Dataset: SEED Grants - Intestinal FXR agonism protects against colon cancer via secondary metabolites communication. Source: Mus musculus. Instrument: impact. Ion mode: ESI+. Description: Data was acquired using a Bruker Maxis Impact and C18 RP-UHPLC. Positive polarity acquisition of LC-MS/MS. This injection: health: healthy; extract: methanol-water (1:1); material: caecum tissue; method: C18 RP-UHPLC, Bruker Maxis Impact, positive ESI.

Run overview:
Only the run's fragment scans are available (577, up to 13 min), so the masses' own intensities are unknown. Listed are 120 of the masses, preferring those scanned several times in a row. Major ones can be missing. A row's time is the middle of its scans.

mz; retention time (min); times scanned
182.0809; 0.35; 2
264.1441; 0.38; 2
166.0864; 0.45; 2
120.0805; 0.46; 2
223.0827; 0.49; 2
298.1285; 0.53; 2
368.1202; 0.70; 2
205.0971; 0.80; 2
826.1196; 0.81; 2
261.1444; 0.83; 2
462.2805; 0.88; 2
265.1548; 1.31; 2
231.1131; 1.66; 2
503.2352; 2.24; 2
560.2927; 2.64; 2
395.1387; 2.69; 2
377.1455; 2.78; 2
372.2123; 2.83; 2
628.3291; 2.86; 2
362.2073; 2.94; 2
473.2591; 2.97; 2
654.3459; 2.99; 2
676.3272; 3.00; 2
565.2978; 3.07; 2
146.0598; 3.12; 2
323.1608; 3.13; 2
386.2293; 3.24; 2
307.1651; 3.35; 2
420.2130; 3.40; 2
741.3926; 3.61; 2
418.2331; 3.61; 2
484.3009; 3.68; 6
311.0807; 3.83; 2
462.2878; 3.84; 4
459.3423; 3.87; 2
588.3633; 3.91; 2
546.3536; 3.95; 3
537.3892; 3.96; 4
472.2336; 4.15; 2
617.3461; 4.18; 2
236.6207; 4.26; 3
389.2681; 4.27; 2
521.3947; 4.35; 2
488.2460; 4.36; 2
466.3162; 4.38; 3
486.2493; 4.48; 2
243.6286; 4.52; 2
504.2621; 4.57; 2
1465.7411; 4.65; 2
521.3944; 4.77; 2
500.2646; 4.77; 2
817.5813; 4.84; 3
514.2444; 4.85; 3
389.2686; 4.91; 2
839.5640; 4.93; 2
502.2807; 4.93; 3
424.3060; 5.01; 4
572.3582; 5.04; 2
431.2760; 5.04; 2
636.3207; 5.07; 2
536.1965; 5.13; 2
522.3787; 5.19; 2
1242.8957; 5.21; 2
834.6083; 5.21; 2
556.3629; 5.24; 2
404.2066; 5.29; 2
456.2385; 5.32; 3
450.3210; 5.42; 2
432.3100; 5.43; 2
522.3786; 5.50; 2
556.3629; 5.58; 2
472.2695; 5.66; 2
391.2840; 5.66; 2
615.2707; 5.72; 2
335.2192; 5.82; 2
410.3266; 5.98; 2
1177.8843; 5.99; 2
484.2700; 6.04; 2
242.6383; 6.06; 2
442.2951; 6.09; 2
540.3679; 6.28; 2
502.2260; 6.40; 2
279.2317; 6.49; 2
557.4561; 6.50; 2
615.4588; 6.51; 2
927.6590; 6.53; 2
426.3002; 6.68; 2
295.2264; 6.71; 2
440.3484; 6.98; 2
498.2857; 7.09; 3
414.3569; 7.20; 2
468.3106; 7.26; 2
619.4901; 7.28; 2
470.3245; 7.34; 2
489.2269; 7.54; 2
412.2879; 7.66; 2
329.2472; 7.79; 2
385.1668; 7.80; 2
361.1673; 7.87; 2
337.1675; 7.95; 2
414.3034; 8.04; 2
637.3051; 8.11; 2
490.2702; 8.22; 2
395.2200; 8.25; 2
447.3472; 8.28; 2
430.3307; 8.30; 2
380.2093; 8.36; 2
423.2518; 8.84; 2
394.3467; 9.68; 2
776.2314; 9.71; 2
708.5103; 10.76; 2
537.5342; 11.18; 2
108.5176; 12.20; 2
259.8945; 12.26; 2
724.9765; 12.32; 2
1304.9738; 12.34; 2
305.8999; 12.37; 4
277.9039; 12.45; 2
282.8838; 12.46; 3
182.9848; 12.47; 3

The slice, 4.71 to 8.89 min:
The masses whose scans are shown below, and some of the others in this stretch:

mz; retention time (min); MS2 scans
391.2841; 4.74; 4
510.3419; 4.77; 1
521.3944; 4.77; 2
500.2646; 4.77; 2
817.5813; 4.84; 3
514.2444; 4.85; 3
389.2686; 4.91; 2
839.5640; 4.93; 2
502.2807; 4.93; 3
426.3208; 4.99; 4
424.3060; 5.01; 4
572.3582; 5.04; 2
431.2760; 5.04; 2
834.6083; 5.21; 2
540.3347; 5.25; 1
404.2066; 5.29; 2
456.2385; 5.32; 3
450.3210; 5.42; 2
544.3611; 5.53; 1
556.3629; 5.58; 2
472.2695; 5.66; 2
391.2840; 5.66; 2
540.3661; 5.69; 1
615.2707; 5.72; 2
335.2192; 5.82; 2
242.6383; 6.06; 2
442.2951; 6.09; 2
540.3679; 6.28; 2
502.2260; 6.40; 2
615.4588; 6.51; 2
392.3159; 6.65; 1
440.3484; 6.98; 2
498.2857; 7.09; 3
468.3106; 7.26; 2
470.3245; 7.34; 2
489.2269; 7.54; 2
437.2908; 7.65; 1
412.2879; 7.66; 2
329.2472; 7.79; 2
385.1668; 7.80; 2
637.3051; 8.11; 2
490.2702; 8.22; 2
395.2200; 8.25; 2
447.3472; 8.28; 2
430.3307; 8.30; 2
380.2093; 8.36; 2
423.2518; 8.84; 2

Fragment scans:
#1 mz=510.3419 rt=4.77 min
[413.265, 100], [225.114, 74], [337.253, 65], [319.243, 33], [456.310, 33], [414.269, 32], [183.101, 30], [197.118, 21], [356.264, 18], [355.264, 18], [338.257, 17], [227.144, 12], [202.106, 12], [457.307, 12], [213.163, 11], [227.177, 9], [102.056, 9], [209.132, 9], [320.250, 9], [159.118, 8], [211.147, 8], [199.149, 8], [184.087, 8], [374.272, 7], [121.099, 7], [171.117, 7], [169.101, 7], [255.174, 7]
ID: Composition C28H48NO7+; not identified further.

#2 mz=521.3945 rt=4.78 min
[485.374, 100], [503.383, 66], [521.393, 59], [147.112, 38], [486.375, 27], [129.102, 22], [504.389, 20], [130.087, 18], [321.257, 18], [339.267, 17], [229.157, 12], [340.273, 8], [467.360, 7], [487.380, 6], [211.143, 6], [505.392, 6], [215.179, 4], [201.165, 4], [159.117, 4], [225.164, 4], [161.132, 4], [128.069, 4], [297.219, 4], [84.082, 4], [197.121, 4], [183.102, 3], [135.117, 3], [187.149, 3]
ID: [M+H]+, C30H52N2O5, C(CCCN)C(NC(=O)CCC(C)C1CCC2C3CCC4CC(O)CCC4(C)C3CC(O)C12C)C(=O)O, Lys-DCA [level 2] Alternative with the same formula: Lys-CDCA (CC(CCC(=O)NC(CCCCN)C(=O)O)C1CCC2C3C(O)CC4CC(O)CCC4(C)C3CCC12C).
Annotated peaks: 521.393 C30H53N2O5+ precursor | 503.383 C30H51N2O4+ loss of H2O | 485.374 C30H49N2O3+ loss of 2 H2O | 229.157 C16H21O+ | 225.164 C17H21+ | 215.179 C16H23+ | 161.132 C12H17+ | 159.117 C12H15+ | 147.112 C6H15N2O2+ | 135.117 C10H15+ | 130.087 C6H12NO2+ | 129.102 C6H13N2O+

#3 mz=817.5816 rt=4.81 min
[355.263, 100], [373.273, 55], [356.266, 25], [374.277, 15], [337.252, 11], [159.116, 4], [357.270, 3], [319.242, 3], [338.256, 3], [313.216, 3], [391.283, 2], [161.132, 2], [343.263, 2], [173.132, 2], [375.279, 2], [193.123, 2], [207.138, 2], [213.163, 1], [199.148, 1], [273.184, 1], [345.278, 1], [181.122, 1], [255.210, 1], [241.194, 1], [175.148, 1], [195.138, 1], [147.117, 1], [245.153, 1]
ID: Composition C48H81O10+; not identified further. Estimated probability 1.00. Class: Steroids and steroid derivatives.
Annotated peaks: 373.273 C24H37O3+ | 355.263 C24H35O2+ | 337.252 C24H33O+ | 159.116 C12H15+

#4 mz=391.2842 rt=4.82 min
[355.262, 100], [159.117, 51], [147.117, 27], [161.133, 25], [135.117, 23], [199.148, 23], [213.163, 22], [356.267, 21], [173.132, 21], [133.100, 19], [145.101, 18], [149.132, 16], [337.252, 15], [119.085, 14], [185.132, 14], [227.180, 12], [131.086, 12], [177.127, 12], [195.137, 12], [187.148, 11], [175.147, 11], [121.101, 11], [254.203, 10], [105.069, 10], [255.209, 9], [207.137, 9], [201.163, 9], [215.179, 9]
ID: Composition C24H39O4+; not identified further. Estimated probability 1.00. Class: Steroids and steroid derivatives.
Annotated peaks: 355.262 C24H35O2+ loss of 2 H2O | 337.252 C24H33O+ loss of 3 H2O | 254.203 C19H26+• | 227.180 C17H23+ loss of C7H16O4 | 215.179 C16H23+ loss of C8H16O4 | 213.163 C16H21+ loss of C8H18O4 | 207.137 C13H19O2+ loss of C11H20O2 | 201.163 C15H21+ loss of C9H18O4 | 199.148 C15H19+ loss of C9H20O4 | 195.137 C12H19O2+ loss of C12H20O2 | 187.148 C14H19+ | 185.132 C14H17+ | 177.127 C12H17O+ | 175.147 C13H19+ | 173.132 C13H17+ | 161.133 C12H17+ | 159.117 C12H15+ | 149.132 C11H17+ | 147.117 C11H15+ | 145.101 C11H13+ | 135.117 C10H15+ | 133.100 C10H13+ | 131.086 C10H11+ | 121.101 C9H13+ | 119.085 C9H11+ | 105.069 C8H9+

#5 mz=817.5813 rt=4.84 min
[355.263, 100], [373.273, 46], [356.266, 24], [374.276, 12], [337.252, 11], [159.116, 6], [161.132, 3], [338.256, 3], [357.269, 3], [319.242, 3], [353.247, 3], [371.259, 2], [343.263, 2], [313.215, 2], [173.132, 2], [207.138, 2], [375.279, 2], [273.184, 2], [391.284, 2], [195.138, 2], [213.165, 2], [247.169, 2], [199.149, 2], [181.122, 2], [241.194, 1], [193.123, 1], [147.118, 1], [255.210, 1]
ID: Composition C48H81O10+; not identified further. Estimated probability 1.00. Class: Steroids and steroid derivatives.
Annotated peaks: 373.273 C24H37O3+ | 355.263 C24H35O2+ | 337.252 C24H33O+ | 159.116 C12H15+

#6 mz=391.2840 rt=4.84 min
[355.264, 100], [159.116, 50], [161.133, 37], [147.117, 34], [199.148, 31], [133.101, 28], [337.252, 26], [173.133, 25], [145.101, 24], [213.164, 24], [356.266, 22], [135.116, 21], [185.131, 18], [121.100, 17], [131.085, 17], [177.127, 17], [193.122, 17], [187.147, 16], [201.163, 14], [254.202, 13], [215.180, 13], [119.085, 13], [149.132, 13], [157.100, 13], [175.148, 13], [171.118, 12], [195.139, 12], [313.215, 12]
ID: Composition C24H39O4+; not identified further. Estimated probability 1.00. Class: Steroids and steroid derivatives. Possibly formed in the source.
Annotated peaks: 355.264 C24H35O2+ loss of 2 H2O | 337.252 C24H33O+ loss of 3 H2O | 313.215 C21H29O2+ | 254.202 C19H26+• | 215.180 C16H23+ loss of C8H16O4 | 213.164 C16H21+ loss of C8H18O4 | 201.163 C15H21+ loss of C9H18O4 | 199.148 C15H19+ loss of C9H20O4 | 193.122 C12H17O2+ loss of C12H22O2 | 177.127 C12H17O+ | 175.148 C13H19+ | 173.133 C13H17+ | 161.133 C12H17+ | 159.116 C12H15+ | 157.100 C12H13+ | 149.132 C11H17+ | 147.117 C11H15+ | 145.101 C11H13+ | 135.116 C10H15+ | 133.101 C10H13+ | 131.085 C10H11+ | 121.100 C9H13+ | 119.085 C9H11+

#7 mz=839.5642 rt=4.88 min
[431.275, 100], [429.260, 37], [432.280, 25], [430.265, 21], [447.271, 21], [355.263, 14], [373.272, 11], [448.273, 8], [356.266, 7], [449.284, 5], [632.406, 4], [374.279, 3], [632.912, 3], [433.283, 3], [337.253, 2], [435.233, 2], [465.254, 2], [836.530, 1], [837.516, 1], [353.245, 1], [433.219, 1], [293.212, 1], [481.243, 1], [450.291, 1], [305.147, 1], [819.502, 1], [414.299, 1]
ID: Composition C48H80NaO10+; not identified further. Estimated probability 1.00. Class: Steroids and steroid derivatives.
Annotated peaks: 449.284 C33H37O+ | 447.271 C24H40NaO6+ | 431.275 C24H40NaO5+ | 430.265 C33H34+• | 429.260 C24H38NaO5+ | 373.272 C22H38NaO3+ | 355.263 C24H35O2+

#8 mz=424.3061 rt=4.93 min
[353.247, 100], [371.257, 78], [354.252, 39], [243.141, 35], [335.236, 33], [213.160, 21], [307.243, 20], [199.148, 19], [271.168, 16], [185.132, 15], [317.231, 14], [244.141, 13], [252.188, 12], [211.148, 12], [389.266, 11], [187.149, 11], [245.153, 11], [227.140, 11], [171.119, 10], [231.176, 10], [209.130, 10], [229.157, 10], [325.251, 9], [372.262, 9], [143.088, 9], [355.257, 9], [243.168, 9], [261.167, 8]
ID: C24H42NO5+; most likely C24H38O5 as [M+NH4]+. No structure assigned. Estimated probability 0.91. Class: Steroids and steroid derivatives.
Structure candidates for C24H38O5 [M+NH4]+, most likely first: 7-Ketodeoxycholic acid, CC(CCC(=O)O)C1CCC2C3C(=O)CC4CC(O)CCC4(C)C3CC(O)C12C (28%) | 3-alpha-7-beta-12-keto, CC(CCC(=O)O)C1CCC2C3C(O)CC4CC(O)CCC4(C)C3CC(=O)C12C (18%) | 3beta,7alpha,12alpha-Trihydroxychol-5-en-24-oic Acid, CC(CCC(=O)O)C1CCC2C3C(O)C=C4CC(O)CCC4(C)C3CC(O)C12C (3%) | 3-Dehydrocholic acid, CC(CCC(=O)O)C1CCC2C3C(O)CC4CC(=O)CCC4(C)C3CC(O)C12C (3%) | none of these (48%)
Annotated peaks: 371.257 C24H35O3+ loss of 2 H2O + NH3 | 353.247 C24H33O2+ | 335.236 C24H31O+ | 317.231 C17H33O5+ loss of C7H9N | 211.148 C16H19+ | 199.148 C15H19+ | 185.132 C14H17+

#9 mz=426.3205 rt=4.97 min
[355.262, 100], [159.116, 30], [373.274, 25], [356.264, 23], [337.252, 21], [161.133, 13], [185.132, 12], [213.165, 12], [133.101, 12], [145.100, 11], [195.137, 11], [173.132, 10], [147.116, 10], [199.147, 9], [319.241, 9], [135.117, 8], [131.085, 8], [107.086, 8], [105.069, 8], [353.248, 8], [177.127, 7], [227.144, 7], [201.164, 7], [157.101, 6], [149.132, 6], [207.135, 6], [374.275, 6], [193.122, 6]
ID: Muricholic acid, CC(CCC(=O)O)C1CCC2C3C(O)C(O)C4CC(O)CCC4(C)C3CCC12C or a close isomer (C24H40O5, [M+NH4]+). Estimated probability 0.93. Class: Steroids and steroid derivatives.
Structure candidates for C24H40O5 [M+NH4]+, most likely first: Muricholic acid, CC(CCC(=O)O)C1CCC2C3C(O)C(O)C4CC(O)CCC4(C)C3CCC12C (48%) | 3a,4b,7a-trihydroxy-5b-cholanoic acid, CC(CCC(=O)O)C1CCC2C3C(O)CC4C(O)C(O)CCC4(C)C3CCC12C (6%) | 3beta,5alpha,6beta-Trihydroxycholan-24-oic Acid, CC(CCC(=O)O)C1CCC2C3CC(O)C4(O)CC(O)CCC4(C)C3CCC12C (6%) | 1beta,3alpha,7alpha-Trihydroxy-5beta-cholan-24-oic Acid, CC(CCC(=O)O)C1CCC2C3C(O)CC4CC(O)CC(O)C4(C)C3CCC12C (5%) | CC(CCC(=O)O)C1CCC2C3C(O)CC4CC(O)CCC4(C)C3C(O)CC12C (4%) | none of these (31%)
Annotated peaks: 373.274 C24H37O3+ loss of 2 H2O + NH3 | 355.262 C24H35O2+ | 337.252 C24H33O+ | 201.164 C15H21+ | 199.147 C15H19+ | 195.137 C12H19O2+ | 193.122 C12H17O2+ | 185.132 C14H17+ | 177.127 C12H17O+ | 173.132 C13H17+ | 161.133 C12H17+ | 159.116 C12H15+ | 157.101 C12H13+ | 149.132 C11H17+ | 147.116 C11H15+ | 145.100 C11H13+ | 135.117 C10H15+ | 133.101 C10H13+ | 131.085 C10H11+ | 107.086 C8H11+ | 105.069 C8H9+

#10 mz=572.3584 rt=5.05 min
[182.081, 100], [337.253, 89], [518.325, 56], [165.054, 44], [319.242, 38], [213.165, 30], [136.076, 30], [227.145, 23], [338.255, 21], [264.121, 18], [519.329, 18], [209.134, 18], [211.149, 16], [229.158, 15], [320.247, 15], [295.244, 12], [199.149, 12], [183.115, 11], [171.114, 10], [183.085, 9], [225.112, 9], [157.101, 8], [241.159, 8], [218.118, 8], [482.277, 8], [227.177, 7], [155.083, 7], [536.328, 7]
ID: Level 2: Tyr-CA | C33H49NO7 | [M+H]+ | c1cc(CC(NC(=O)CCC(C)C2CCC3C4C(O)CC5CC(O)CCC5(C)C4CC(O)C23C)C(=O)O)ccc1O Isomers are not excluded.
Annotated peaks: 518.325 C33H44NO4+ loss of 3 H2O | 337.253 C24H33O+ | 319.242 C24H31+ | 229.158 C16H21O+ | 182.081 C9H12NO3+ | 165.054 C9H9O3+ | 157.101 C12H13+ | 136.076 C8H10NO+ tyrosine immonium

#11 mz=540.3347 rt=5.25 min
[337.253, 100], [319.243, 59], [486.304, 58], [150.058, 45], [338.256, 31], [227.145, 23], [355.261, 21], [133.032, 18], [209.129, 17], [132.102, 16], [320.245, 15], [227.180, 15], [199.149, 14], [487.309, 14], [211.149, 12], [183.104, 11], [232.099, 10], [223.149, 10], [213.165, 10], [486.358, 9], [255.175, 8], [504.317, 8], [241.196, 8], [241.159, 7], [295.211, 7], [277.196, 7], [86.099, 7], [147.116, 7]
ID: Composition C29H50NO6S+; not identified further.

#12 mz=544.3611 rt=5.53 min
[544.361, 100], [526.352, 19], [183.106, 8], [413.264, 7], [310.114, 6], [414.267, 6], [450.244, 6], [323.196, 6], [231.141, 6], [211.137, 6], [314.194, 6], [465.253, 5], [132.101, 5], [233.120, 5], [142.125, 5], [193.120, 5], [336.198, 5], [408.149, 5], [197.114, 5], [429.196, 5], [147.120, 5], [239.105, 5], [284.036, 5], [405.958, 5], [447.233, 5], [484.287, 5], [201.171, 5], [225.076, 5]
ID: Ion formula probably C30H51NNaO6+.

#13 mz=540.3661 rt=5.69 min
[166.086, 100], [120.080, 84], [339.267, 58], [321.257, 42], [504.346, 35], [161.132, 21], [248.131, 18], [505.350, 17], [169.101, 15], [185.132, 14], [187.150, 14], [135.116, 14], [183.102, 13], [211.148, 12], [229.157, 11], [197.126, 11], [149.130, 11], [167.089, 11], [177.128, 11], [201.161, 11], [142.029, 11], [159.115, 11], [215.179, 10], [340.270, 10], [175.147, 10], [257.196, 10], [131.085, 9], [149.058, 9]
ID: [M+H]+ of C33H49NO5; best candidate, uncertain: Phe-DCA, CC(CCC(=O)NC(Cc1ccccc1)C(=O)O)C1CCC2C3CCC4CC(O)CCC4(C)C3CC(O)C12C. Estimated probability 0.70. Class: Steroids and steroid derivatives.
Structure candidates for C33H49NO5 [M+H]+, most likely first: Phe-DCA, CC(CCC(=O)NC(Cc1ccccc1)C(=O)O)C1CCC2C3CCC4CC(O)CCC4(C)C3CC(O)C12C (70%) | Phenylalanine conjugated chenodeoxycholic acid, CC(CCC(=O)NC(Cc1ccccc1)C(=O)O)C1CCC2C3C(O)CC4CC(O)CCC4(C)C3CCC12C (4%) | none of these (26%)
Annotated peaks: 504.346 C33H46NO3+ loss of 2 H2O | 339.267 C24H35O+ | 321.257 C24H33+ | 215.179 C16H23+ | 211.148 C16H19+ | 185.132 C14H17+ | 183.102 C10H15O3+ | 177.128 C12H17O+ | 175.147 C13H19+ | 169.101 C13H13+ | 166.086 C9H12NO2+ | 161.132 C12H17+ | 135.116 C10H15+ | 131.085 C10H11+ | 120.080 C8H10N+

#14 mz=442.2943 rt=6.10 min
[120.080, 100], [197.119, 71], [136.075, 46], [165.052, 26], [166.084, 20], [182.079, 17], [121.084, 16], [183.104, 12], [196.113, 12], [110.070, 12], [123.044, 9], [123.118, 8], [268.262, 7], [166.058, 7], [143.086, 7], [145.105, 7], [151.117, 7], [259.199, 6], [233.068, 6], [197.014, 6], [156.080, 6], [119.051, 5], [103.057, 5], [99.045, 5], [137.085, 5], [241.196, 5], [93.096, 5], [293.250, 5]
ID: A weak lead: FA 18:3 amide of tyrosine, C27H39NO4, [M+H]+. Estimated probability 0.59.
Annotated peaks: 197.119 C14H15N+• | 196.113 C14H14N+ | 183.104 C13H13N+• | 156.080 C11H10N+ | 143.086 C11H11+ | 136.075 C8H10NO+ | 123.044 C7H7O2+ | 120.080 C8H10N+ | 99.045 C5H7O2+

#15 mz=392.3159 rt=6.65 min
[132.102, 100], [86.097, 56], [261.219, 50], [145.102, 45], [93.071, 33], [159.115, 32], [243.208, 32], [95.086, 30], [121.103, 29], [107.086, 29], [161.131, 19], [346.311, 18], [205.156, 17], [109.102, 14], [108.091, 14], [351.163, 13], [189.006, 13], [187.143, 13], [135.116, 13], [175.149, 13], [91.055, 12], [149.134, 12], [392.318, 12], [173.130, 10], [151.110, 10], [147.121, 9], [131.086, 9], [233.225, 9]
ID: Composition C24H42NO3+; not identified further. A better scan would help confirm this.

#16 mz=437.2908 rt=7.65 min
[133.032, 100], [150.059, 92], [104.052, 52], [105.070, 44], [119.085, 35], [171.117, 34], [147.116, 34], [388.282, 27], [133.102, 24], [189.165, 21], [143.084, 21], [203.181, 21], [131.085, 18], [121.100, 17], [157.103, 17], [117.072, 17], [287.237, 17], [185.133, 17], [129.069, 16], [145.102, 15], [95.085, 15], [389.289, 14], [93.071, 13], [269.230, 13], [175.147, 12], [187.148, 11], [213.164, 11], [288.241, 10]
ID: C25H42NO3S+; most likely C25H41NO3S as [M+H]+. No structure assigned. What was isolated is the M+1 isotope of that ion. Estimated probability 0.79.

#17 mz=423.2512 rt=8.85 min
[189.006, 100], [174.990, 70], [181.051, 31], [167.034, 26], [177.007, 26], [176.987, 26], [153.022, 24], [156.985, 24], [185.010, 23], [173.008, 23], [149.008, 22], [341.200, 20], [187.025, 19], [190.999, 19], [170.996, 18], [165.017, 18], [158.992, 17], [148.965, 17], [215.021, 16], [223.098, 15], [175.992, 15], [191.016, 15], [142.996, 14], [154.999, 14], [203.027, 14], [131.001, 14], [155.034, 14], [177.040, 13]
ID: Small ions: 173.008 C6H5O6+, 155.034 C7H7O4+.

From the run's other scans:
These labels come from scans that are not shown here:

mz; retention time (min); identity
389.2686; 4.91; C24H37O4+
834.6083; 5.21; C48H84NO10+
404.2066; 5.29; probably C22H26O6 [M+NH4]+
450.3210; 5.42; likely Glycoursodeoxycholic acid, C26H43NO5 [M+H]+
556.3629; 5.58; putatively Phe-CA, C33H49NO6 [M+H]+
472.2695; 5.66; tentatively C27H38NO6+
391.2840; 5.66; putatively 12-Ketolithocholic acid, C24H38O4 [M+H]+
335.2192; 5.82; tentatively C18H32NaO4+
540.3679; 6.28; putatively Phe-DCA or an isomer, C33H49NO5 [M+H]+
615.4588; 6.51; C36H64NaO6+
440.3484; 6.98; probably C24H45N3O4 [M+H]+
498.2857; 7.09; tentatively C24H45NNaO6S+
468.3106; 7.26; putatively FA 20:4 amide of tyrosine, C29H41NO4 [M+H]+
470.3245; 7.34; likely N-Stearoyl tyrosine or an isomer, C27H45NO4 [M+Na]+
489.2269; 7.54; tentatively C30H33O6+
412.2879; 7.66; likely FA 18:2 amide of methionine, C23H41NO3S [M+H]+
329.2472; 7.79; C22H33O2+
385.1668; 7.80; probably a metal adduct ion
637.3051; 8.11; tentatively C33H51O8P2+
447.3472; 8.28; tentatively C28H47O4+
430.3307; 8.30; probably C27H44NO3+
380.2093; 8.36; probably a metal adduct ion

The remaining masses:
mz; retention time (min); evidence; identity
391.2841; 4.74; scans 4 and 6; C24H39O4+
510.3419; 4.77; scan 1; probably C28H48NO7+
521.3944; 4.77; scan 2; putatively Lys-DCA or an isomer, C30H52N2O5 [M+H]+
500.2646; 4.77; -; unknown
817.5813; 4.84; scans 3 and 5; C48H81O10+
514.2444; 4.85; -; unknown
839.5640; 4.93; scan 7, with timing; probably [2M+Na]+ of the molecule that gives 426.3208 (Muricholic acid or an isomer)
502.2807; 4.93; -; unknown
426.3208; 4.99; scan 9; Muricholic acid or an isomer, C24H40O5 [M+NH4]+
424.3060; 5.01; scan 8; probably C24H38O5 [M+NH4]+
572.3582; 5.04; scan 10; putatively Tyr-CA, C33H49NO7 [M+H]+
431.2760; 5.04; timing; probably [M+Na]+ of the molecule that gives 426.3208 (Muricholic acid or an isomer)
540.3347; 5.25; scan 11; probably C29H50NO6S+
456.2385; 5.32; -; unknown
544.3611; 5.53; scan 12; tentatively C30H51NNaO6+
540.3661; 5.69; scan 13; tentatively Phe-DCA, C33H49NO5 [M+H]+
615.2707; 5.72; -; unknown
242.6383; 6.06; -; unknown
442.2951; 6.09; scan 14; tentatively FA 18:3 amide of tyrosine, C27H39NO4 [M+H]+
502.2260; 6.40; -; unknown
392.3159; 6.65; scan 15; probably C24H42NO3+
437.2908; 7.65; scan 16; perhaps an isotope peak of C25H42NO3S+
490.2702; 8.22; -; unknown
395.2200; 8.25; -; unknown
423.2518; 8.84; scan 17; unknown

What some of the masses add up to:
- At 4.99 min, 3 masses probably come from one molecule, Muricholic acid or an isomer (C24H40O5): 426.3208 [M+NH4]+, 431.2760 [M+Na]+ and 839.5640 [2M+Na]+.